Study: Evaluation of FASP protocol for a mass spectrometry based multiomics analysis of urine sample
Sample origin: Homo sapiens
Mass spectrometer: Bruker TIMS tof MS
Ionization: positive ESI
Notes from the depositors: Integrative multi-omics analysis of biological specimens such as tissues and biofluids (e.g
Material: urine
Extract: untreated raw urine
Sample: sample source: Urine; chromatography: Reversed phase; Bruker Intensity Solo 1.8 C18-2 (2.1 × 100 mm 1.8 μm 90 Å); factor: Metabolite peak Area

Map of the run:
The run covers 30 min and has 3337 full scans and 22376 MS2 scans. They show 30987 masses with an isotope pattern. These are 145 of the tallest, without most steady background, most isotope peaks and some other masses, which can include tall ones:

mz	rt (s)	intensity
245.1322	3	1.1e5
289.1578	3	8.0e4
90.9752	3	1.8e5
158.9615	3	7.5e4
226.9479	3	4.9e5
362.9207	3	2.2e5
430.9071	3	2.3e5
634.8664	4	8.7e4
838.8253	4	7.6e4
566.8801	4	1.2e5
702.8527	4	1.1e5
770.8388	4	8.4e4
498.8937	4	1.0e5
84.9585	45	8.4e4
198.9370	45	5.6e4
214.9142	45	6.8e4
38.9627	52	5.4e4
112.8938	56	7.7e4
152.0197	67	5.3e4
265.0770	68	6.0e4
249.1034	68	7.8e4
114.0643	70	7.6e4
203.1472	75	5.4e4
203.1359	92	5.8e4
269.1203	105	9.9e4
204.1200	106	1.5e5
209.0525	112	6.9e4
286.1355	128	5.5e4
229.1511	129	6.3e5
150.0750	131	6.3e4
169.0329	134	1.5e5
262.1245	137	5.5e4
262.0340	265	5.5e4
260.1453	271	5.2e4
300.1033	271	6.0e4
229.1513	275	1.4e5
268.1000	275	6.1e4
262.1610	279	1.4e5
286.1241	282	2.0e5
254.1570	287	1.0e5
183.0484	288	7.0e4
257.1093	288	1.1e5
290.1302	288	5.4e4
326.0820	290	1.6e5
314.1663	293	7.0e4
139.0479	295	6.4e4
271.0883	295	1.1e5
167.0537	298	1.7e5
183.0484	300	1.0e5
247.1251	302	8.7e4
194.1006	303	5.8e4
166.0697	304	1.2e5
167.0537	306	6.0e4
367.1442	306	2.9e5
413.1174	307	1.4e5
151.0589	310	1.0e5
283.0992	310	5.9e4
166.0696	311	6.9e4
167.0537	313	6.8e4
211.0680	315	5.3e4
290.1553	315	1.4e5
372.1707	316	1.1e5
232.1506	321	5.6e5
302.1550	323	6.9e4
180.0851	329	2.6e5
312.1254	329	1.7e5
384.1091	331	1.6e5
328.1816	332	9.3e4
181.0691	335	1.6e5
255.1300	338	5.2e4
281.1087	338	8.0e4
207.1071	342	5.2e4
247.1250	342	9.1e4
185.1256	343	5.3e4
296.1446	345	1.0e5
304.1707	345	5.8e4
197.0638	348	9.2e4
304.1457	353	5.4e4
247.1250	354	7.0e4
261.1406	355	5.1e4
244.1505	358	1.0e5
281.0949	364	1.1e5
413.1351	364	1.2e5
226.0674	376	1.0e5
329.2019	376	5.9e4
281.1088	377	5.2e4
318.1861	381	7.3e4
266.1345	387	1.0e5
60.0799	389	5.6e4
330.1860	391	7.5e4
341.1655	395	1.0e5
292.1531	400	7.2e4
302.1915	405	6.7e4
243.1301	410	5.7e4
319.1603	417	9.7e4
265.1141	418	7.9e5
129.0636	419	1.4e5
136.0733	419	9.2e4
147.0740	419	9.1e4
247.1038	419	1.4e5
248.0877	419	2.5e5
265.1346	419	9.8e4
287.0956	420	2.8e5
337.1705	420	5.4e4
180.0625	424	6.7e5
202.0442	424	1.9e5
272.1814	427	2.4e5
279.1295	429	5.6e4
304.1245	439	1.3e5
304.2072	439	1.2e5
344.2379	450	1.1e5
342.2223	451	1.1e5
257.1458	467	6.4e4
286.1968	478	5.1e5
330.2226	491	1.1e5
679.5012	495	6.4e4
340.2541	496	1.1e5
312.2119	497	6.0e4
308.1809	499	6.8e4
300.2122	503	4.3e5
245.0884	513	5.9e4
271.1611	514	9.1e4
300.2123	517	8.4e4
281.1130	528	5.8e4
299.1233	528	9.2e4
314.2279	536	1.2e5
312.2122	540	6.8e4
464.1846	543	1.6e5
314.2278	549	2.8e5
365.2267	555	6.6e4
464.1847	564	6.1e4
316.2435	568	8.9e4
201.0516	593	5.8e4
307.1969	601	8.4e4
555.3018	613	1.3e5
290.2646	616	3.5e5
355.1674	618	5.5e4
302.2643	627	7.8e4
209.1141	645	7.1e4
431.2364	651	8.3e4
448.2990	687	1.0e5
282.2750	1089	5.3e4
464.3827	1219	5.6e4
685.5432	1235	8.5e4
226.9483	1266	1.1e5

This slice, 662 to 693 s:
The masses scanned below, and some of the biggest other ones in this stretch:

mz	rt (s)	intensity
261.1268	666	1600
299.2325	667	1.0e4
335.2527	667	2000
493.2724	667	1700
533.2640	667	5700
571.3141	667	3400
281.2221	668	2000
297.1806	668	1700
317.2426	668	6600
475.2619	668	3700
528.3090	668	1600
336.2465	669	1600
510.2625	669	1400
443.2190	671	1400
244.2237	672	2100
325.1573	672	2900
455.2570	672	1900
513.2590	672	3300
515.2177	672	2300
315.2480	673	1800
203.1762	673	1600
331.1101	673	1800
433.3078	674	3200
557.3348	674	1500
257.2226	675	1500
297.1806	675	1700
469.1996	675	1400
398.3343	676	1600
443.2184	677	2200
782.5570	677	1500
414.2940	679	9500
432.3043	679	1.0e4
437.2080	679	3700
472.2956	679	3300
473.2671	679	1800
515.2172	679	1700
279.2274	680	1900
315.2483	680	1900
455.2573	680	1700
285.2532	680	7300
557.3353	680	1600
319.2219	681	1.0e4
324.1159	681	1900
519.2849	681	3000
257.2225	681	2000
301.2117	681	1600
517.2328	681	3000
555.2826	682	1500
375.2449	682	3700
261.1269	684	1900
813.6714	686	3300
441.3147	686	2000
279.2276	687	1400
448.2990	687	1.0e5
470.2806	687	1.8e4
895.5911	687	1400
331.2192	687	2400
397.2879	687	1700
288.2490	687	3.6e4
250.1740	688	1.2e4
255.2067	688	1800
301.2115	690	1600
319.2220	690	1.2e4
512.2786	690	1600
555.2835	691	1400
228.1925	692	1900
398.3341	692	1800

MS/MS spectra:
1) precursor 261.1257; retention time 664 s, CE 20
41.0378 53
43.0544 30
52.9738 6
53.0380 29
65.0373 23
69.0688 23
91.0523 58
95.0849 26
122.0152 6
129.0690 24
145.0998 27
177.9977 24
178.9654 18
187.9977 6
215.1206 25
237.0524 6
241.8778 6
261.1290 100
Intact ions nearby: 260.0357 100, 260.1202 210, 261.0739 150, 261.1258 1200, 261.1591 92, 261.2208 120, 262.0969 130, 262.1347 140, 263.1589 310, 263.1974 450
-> The ion is best explained as C19H17O+.
Peak formulas, by exact mass: 261.1290 precursor; 145.0998 C11H13+; 129.0690 C10H9+; 95.0849 C7H11+; 91.0523 C7H7+; 69.0688 C5H9+; 65.0373 C5H5+; 53.0380 C4H5+; 43.0544 C3H7+; 41.0378 C3H5+

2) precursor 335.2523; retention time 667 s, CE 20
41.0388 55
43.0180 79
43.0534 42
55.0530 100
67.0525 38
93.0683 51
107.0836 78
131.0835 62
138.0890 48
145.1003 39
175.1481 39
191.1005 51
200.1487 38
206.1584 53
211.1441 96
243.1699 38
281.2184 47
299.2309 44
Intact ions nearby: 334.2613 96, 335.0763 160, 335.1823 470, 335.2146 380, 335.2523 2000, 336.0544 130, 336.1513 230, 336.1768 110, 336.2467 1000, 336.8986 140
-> Best ion formula, uncertain: C21H35O3+. This scan alone may not settle the call.

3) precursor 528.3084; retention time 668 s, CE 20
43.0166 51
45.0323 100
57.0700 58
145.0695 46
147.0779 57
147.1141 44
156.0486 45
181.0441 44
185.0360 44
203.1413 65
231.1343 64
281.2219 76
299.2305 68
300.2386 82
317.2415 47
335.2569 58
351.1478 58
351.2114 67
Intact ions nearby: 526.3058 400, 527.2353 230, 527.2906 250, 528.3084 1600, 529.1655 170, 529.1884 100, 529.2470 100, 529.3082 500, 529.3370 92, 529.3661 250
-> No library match. Formula: undetermined. By mass alone: 57.0700 C4H9+, 45.0323 C2H5O+, 43.0166 C2H3O+.

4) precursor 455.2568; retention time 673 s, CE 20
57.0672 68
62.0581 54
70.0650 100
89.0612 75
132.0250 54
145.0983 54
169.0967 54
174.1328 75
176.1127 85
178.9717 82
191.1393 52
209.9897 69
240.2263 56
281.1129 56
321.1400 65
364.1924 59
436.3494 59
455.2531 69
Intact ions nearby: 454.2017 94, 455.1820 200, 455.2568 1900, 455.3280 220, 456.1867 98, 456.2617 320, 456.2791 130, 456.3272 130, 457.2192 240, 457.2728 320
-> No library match. Formula: undetermined. Precursor loses C3H9NO2 to 364.1924. By mass alone: 70.0650 C4H8N+, 62.0581 C2H8NO+.

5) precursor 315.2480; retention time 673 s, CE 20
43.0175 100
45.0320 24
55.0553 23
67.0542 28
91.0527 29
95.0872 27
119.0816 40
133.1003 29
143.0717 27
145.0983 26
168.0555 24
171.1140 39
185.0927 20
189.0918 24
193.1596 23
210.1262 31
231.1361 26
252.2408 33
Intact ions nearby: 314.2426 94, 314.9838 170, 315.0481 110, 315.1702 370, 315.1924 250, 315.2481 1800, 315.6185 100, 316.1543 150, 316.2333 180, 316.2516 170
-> Best ion formula, uncertain: C18H35O4+. This scan alone may not settle the call. Confidence 0.80.
Candidates for C18H34O4 [M+H]+, with the chance of each: Dibutyl sebacate, CCCCOC(=O)CCCCCCCCC(=O)OCCCC 6%; 10-octoxy-10-oxodecanoic acid, CCCCCCCCOC(=O)CCCCCCCCC(=O)O 4%; none of these 90%
Peak formulas, by exact mass: 171.1140 C13H15+; 133.1003 C10H13+; 91.0527 C7H7+; 67.0542 C5H7+; 55.0553 C4H7+; 45.0320 C2H5O+; 43.0175 C2H3O+

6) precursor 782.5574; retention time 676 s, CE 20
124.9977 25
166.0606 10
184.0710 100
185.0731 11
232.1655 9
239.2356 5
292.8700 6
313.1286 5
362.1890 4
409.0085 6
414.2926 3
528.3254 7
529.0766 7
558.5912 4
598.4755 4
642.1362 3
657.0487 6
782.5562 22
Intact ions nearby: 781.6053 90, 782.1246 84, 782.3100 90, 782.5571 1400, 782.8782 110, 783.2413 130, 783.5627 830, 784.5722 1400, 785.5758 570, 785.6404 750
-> Composition C42H82NNaO8P+; not identified further. This ion alone may not settle the call. Confidence 0.97.
Peak formulas, by exact mass: 782.5562 precursor; 239.2356 C16H31O+; 232.1655 C13H23NNaO+

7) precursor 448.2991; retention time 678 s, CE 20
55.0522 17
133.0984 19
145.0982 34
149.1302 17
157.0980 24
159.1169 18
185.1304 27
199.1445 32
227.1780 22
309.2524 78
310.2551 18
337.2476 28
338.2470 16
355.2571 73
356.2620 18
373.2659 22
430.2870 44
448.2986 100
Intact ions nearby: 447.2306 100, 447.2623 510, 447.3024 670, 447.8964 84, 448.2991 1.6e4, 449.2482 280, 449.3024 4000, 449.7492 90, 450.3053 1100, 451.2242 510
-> Likely formula C26H41NO5 ([M+H]+, ion C26H42NO5+). Confidence 0.91.
Candidates for C26H41NO5 [M+H]+, with the chance of each: CC(CCC(=O)NCC(=O)O)C1CCC2C3CCC4CC(O)CCC4(C)C3CC(=O)C12C (in silico) 14%; none of these 86%
Peak formulas, by exact mass: 448.2986 precursor; 355.2571 C24H35O2+ (loss of C2H7NO3); 338.2470 C23H32NO+; 337.2476 C24H33O+; 309.2524 C23H33+; 227.1780 C17H23+; 185.1304 C14H17+; 159.1169 C12H15+; 149.1302 C11H17+; 55.0522 C4H7+

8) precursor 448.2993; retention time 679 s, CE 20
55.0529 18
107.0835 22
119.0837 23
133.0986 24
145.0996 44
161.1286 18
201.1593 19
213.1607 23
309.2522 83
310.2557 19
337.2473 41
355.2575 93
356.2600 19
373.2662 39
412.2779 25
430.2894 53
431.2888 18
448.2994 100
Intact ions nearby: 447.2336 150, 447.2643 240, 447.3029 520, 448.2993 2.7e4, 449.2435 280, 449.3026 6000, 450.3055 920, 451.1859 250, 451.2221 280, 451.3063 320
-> Likely formula C26H41NO5 ([M+H]+, ion C26H42NO5+). Confidence 0.92. Likely class: Steroids and steroid derivatives.
Candidates for C26H41NO5 [M+H]+, with the chance of each: CC(CCC(=O)NCC(=O)O)C1CCC2C3CCC4CC(O)CCC4(C)C3CC(=O)C12C (in silico) 14%; none of these 86%
Peak formulas, by exact mass: 448.2994 precursor; 430.2894 C26H40NO4+ (loss of H2O); 412.2779 C26H38NO3+ (loss of 2 H2O); 355.2575 C24H35O2+ (loss of C2H7NO3); 337.2473 C24H33O+; 213.1607 C16H21+; 145.0996 C11H13+; 133.0986 C10H13+; 119.0837 C9H11+; 107.0835 C8H11+; 55.0529 C4H7+

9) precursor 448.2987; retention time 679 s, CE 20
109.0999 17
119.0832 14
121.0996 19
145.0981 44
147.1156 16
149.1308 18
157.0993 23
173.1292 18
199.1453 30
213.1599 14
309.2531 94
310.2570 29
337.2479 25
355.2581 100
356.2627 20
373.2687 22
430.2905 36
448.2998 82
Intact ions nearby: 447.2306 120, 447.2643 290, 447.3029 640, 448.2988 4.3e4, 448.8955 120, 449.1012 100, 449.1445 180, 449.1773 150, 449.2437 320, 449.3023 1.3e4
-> Likely formula C26H41NO5 ([M+H]+, ion C26H42NO5+). Confidence 0.92.
Candidates for C26H41NO5 [M+H]+, with the chance of each: CC(CCC(=O)NCC(=O)O)C1CCC2C3CCC4CC(O)CCC4(C)C3CC(=O)C12C (in silico) 14%; none of these 86%
Peak formulas, by exact mass: 448.2998 precursor; 430.2905 C26H40NO4+ (loss of H2O); 373.2687 C24H37O3+ (loss of C2H5NO2); 355.2581 C24H35O2+ (loss of C2H7NO3); 337.2479 C24H33O+; 309.2531 C23H33+; 199.1453 C15H19+; 157.0993 C12H13+; 149.1308 C11H17+; 147.1156 C11H15+; 121.0996 C9H13+; 119.0832 C9H11+; 109.0999 C8H13+

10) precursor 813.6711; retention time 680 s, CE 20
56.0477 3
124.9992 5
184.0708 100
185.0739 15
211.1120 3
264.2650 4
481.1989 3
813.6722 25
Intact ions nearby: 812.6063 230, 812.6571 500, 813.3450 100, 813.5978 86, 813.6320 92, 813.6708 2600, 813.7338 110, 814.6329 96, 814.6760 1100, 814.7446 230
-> [M+H]+ of SM 42:2;O2, C47H93N2O6P. Confidence 0.92.
Peak formulas, by exact mass: 813.6722 precursor; 184.0708 C5H15NO4P+

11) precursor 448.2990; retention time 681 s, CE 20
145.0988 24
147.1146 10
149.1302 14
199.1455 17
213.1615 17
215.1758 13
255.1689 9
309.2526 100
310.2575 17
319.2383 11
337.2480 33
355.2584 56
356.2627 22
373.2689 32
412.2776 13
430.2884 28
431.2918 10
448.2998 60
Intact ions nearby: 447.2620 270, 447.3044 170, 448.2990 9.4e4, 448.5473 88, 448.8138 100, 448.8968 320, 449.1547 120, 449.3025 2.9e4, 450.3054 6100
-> Likely formula C26H41NO5 ([M+H]+, ion C26H42NO5+). Confidence 0.95.
Candidates for C26H41NO5 [M+H]+, with the chance of each: CC(CCC(=O)NCC(=O)O)C1CCC2C3CCC4CC(O)CCC4(C)C3CC(=O)C12C (in silico) 15%; 7-oxo-glycolithocholate, CC(CCC(=O)NCC(=O)O)C1CCC2C3C(=O)CC4CC(O)CCC4(C)C3CCC12C 3%; none of these 82%
Peak formulas, by exact mass: 448.2998 precursor; 430.2884 C26H40NO4+ (loss of H2O); 412.2776 C26H38NO3+ (loss of 2 H2O); 373.2689 C24H37O3+ (loss of C2H5NO2); 355.2584 C24H35O2+ (loss of C2H7NO3); 337.2480 C24H33O+; 319.2383 C24H31+; 309.2526 C23H33+; 215.1758 C16H23+; 213.1615 C16H21+; 199.1455 C15H19+; 149.1302 C11H17+; 147.1146 C11H15+; 145.0988 C11H13+

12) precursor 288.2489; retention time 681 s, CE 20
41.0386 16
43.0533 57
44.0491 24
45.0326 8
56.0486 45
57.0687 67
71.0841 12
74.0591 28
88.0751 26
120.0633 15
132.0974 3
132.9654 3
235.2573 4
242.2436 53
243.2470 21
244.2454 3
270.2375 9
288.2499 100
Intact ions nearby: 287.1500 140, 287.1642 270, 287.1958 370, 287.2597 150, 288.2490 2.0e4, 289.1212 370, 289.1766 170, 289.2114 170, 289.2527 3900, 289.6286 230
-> Likely formula C16H33NO3 ([M+H]+, ion C16H34NO3+). Confidence 0.98. Likely class: Carboxylic acids and derivatives.
Candidates for C16H33NO3 [M+H]+, with the chance of each: 2-[dodecyl(2-hydroxyethyl)amino]acetic acid, CCCCCCCCCCCCN(CCO)CC(=O)O 48%; none of these 52%
Peak formulas, by exact mass: 288.2499 precursor; 120.0633 C4H10NO3+; 88.0751 C4H10NO+; 74.0591 C3H8NO+; 71.0841 C5H11+; 57.0687 C4H9+; 56.0486 C3H6N+; 45.0326 C2H5O+; 44.0491 C2H6N+; 43.0533 C3H7+; 41.0386 C3H5+

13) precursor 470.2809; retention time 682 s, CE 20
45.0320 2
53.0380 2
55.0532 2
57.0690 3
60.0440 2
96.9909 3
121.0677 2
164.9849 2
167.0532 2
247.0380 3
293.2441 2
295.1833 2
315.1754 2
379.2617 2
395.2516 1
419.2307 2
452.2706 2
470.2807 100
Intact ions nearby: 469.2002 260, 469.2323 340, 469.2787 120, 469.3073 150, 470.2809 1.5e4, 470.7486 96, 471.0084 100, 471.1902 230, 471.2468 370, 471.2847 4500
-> Appears at about the same time as scan 7, and the two masses fit one molecule, C26H41NO5, as [M+H]+ there and [M+Na]+ here. That would make the ion C26H41NNaO5+.
Peak formulas, by exact mass: 470.2807 precursor; 452.2706 C26H39NNaO4+ (loss of H2O); 395.2516 C24H36NaO3+ (loss of C2H5NO2); 315.1754 C23H23O+; 295.1833 C15H28NaO4+; 60.0440 C2H6NO+; 57.0690 C4H9+; 55.0532 C4H7+; 53.0380 C4H5+; 45.0320 C2H5O+

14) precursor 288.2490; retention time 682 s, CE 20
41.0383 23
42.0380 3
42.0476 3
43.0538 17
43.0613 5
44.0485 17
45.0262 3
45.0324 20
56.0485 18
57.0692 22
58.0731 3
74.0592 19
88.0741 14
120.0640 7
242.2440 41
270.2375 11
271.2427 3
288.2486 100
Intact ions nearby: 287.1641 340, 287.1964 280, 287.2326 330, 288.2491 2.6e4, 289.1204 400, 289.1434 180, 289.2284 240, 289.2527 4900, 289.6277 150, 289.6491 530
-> Likely formula C16H33NO3 ([M+H]+, ion C16H34NO3+). Confidence 0.95. Likely class: Carboxylic acids and derivatives.
Candidates for C16H33NO3 [M+H]+, with the chance of each: 2-[dodecyl(2-hydroxyethyl)amino]acetic acid, CCCCCCCCCCCCN(CCO)CC(=O)O 50%; none of these 50%
Peak formulas, by exact mass: 288.2486 precursor; 242.2440 C15H32NO+ (loss of CH2O2); 120.0640 C4H10NO3+; 88.0741 C4H10NO+; 74.0592 C3H8NO+; 57.0692 C4H9+; 56.0485 C3H6N+; 45.0324 C2H5O+; 44.0485 C2H6N+; 43.0538 C3H7+; 41.0383 C3H5+

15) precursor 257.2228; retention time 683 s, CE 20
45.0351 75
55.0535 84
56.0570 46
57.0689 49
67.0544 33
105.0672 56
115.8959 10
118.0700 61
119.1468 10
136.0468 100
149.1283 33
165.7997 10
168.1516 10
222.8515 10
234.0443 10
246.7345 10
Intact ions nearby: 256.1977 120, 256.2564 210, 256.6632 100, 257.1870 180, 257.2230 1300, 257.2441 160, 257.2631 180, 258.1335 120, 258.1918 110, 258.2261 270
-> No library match. Formula: undetermined. By mass alone: 67.0544 C5H7+, 57.0689 C4H9+, 55.0535 C4H7+, 45.0351 C2H5O+.

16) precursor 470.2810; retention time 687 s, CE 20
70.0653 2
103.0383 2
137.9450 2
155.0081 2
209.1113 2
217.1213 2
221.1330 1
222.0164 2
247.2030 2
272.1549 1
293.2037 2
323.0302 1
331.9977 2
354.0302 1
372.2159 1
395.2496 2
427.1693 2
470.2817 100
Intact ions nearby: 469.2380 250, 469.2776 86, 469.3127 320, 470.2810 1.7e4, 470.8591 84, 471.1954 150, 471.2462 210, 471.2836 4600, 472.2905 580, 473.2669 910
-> Comes out with scan 7, and the two masses fit one molecule, C26H41NO5, as [M+H]+ there and [M+Na]+ here. That would make the ion C26H41NNaO5+.
Peak formulas, by exact mass: 470.2817 precursor; 395.2496 C24H36NaO3+ (loss of C2H5NO2); 293.2037 C16H30NaO3+; 221.1330 C17H17+; 209.1113 C10H18NaO3+; 103.0383 C4H7O3+; 70.0653 C4H8N+

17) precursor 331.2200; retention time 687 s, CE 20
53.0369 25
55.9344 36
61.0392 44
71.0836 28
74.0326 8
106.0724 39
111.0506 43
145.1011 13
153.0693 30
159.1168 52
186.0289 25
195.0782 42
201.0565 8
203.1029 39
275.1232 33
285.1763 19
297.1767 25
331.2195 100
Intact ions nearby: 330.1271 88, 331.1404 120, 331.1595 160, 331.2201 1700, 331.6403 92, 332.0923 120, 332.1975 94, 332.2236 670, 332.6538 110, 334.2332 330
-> Best ion formula, uncertain: C16H31N2O5+. The call may need more than this one scan. Confidence 0.53.
Peak formulas, by exact mass: 331.2195 precursor; 297.1767 C15H25N2O4+; 285.1763 C14H25N2O4+ (loss of C2H6O); 203.1029 C8H15N2O4+; 159.1168 C12H15+; 153.0693 C12H9+; 145.1011 C11H13+; 71.0836 C5H11+; 53.0369 C4H5+

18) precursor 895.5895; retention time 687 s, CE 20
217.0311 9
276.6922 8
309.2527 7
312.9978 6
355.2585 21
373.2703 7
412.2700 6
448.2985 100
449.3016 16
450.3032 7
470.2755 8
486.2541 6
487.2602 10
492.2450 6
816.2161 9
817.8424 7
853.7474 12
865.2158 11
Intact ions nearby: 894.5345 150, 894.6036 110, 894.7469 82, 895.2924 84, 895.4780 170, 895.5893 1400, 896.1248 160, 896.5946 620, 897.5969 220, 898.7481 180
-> Appears at about the same time as scan 7, and together they fit one molecule, C26H41NO5, as [M+H]+ there and [2M+H]+ here. That would make the ion C52H83N2O10+.
Peak formulas, by exact mass: 470.2755 C24H40NO8+

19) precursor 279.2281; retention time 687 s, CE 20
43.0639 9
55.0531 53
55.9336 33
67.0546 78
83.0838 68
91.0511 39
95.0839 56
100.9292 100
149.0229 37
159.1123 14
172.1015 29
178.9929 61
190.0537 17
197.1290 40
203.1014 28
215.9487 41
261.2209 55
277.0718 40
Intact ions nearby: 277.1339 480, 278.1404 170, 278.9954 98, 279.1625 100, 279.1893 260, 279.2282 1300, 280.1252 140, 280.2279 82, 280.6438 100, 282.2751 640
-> Composition C18H31O2+; not identified further. This scan alone may not settle the call. Much of the strong signal is not assigned to this ion.

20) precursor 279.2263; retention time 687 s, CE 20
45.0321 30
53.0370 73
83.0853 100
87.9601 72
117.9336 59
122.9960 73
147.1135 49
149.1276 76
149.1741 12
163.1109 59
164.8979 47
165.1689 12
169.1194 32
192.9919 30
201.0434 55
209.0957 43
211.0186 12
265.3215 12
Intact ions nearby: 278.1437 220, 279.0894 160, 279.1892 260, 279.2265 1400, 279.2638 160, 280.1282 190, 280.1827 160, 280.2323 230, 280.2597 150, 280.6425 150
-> Best ion formula, uncertain: C16H32NaO2+. Possibly formed in the source.

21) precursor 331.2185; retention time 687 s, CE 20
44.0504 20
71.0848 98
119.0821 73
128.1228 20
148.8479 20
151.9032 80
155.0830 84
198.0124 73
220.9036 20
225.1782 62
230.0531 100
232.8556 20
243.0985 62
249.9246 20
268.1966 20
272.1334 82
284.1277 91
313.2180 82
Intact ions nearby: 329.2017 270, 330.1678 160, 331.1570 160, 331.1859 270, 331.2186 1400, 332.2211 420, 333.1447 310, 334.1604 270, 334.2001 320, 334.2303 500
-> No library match. Formula: undetermined. By mass alone: 71.0848 C5H11+, 44.0504 C2H6N+.

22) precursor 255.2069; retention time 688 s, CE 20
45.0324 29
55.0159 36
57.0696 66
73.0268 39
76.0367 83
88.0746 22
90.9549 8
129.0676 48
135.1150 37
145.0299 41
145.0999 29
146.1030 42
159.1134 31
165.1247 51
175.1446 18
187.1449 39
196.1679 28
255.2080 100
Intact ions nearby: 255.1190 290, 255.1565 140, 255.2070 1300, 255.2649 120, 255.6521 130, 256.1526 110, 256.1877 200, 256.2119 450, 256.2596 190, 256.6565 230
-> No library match. Formula: undetermined. Precursor loses C5H8 to 187.1449. By mass alone: 88.0746 C4H10NO+, 73.0268 C3H5O2+, 57.0696 C4H9+, 55.0159 C3H3O+, 45.0324 C2H5O+.

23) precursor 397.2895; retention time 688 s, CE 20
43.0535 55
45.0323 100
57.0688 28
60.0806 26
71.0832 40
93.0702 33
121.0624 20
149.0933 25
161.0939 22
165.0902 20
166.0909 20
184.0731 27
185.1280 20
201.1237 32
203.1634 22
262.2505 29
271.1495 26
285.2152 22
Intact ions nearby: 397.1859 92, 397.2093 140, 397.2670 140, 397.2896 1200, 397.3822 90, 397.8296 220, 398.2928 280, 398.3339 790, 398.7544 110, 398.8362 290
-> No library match. Formula: undetermined. By mass alone: 93.0702 C7H9+, 60.0806 C3H10N+, 57.0688 C4H9+, 45.0323 C2H5O+, 43.0535 C3H7+.

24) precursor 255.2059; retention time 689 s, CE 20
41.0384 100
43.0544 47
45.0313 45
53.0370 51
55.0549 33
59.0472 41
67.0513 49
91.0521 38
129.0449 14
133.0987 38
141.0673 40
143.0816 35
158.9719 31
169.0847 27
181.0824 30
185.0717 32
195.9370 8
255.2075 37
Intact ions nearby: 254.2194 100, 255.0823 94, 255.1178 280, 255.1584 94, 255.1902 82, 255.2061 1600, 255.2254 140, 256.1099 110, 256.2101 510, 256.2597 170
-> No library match. Formula: undetermined. By mass alone: 59.0472 C3H7O+, 55.0549 C4H7+, 43.0544 C3H7+, 41.0384 C3H5+.

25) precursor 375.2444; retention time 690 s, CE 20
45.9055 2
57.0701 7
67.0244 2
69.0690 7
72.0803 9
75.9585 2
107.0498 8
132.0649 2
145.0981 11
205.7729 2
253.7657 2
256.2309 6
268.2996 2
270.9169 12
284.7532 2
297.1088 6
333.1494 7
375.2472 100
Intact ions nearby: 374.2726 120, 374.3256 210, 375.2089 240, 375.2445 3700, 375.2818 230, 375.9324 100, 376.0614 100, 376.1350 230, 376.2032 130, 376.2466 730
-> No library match. Formula: undetermined. By mass alone: 72.0803 C4H10N+, 69.0690 C5H9+, 57.0701 C4H9+.

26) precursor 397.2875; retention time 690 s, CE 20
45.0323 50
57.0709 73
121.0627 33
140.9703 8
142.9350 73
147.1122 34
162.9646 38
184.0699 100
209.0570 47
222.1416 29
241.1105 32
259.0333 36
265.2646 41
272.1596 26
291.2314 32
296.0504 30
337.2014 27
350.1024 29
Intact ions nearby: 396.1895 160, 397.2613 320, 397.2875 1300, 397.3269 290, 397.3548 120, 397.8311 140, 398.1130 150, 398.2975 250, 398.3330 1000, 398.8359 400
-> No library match. Formula: undetermined. By mass alone: 57.0709 C4H9+, 45.0323 C2H5O+. The spectrum may be mixed.

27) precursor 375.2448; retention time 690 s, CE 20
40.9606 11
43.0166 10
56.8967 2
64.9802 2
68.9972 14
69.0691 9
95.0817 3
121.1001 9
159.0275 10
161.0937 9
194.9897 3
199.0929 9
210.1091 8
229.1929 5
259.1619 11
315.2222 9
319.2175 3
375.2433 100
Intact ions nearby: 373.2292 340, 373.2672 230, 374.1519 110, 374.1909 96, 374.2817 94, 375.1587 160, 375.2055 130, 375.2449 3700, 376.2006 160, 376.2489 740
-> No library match. Formula: undetermined. Precursor loses C2H4O2 to 315.2222. By mass alone: 69.0691 C5H9+, 43.0166 C2H3O+.

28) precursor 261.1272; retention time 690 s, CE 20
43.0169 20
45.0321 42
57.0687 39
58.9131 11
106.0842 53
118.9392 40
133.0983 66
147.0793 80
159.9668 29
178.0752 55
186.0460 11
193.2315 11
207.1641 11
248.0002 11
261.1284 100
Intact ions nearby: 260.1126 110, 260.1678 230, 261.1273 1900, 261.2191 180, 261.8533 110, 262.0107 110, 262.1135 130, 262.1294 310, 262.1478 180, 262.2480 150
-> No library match. Formula: undetermined. By mass alone: 106.0842 C4H12NO2+, 57.0687 C4H9+, 45.0321 C2H5O+, 43.0169 C2H3O+.

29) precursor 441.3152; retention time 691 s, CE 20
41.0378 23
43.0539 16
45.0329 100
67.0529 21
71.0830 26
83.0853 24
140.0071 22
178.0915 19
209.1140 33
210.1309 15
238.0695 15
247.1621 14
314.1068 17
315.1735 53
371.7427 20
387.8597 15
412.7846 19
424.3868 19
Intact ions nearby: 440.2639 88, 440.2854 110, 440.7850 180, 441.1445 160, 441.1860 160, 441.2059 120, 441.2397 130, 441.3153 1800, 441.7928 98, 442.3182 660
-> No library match. Formula: undetermined. By mass alone: 83.0853 C6H11+, 45.0329 C2H5O+, 43.0539 C3H7+, 41.0378 C3H5+.

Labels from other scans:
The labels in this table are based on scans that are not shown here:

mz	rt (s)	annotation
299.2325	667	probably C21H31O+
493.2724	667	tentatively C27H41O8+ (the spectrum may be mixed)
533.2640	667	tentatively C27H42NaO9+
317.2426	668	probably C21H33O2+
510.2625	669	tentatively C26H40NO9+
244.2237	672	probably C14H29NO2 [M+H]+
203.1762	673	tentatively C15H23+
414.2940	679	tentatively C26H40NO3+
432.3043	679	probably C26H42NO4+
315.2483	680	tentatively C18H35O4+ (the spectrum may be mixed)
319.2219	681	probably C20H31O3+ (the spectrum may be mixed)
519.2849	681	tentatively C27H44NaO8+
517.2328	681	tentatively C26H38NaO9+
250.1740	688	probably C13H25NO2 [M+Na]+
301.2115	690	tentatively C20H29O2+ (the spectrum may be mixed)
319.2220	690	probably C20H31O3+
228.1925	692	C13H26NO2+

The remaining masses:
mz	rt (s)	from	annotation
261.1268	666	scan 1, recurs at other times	C19H17O+ (perhaps background, or a peak's tail)
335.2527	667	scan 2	tentatively C21H35O3+
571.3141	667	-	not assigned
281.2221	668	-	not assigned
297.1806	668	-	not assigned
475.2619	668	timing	probably [M+H-2H2O]+ of the molecule that gives 533.2640 (tentatively C27H42O9)
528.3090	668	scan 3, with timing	probably [M+NH4]+ of the molecule that gives 533.2640 (tentatively C27H42O9)
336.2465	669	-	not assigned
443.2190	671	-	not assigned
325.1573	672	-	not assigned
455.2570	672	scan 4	not assigned
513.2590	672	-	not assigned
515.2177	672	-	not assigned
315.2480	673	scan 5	tentatively C18H35O4+
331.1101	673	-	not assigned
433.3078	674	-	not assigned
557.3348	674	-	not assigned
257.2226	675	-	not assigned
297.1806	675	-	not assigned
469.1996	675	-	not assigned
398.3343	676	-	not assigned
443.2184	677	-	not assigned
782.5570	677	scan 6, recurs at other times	probably C42H82NNaO8P+ (perhaps background, or a peak's tail)
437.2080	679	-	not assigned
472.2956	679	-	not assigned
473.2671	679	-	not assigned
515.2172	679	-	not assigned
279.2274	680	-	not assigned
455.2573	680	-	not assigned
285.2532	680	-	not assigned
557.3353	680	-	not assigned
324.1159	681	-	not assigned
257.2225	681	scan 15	not assigned
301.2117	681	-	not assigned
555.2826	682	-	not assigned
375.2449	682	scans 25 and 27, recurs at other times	not assigned (perhaps background, or a peak's tail)
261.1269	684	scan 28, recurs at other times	not assigned (perhaps background, or a peak's tail)
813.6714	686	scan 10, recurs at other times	SM 42:2;O2, C47H93N2O6P [M+H]+ (perhaps background, or a peak's tail)
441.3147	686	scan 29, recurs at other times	not assigned (perhaps background, or a peak's tail)
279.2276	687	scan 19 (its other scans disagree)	probably C18H31O2+ (the spectrum may be mixed)
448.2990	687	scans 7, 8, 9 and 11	probably C26H41NO5 [M+H]+
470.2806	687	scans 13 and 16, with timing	probably [M+Na]+ of the molecule that gives 448.2990 (C26H41NO5)
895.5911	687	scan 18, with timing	probably [2M+H]+ of the molecule that gives 448.2990 (C26H41NO5)
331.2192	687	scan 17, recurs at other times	tentatively C16H31N2O5+ (perhaps background, or a peak's tail)
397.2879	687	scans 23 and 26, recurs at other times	not assigned (perhaps background, or a peak's tail)
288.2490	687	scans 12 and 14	probably C16H33NO3 [M+H]+
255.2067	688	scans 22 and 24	not assigned
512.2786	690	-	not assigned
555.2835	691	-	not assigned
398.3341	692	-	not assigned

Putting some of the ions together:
- At 667 s, 3 masses probably come from one molecule, C27H42O9: 533.2640 [M+Na]+, 528.3090 [M+NH4]+ and 475.2619 [M+H-2H2O]+.
- At 687 s, 3 masses probably come from one molecule, C26H41NO5: 448.2990 [M+H]+, 470.2806 [M+Na]+ and 895.5911 [2M+H]+.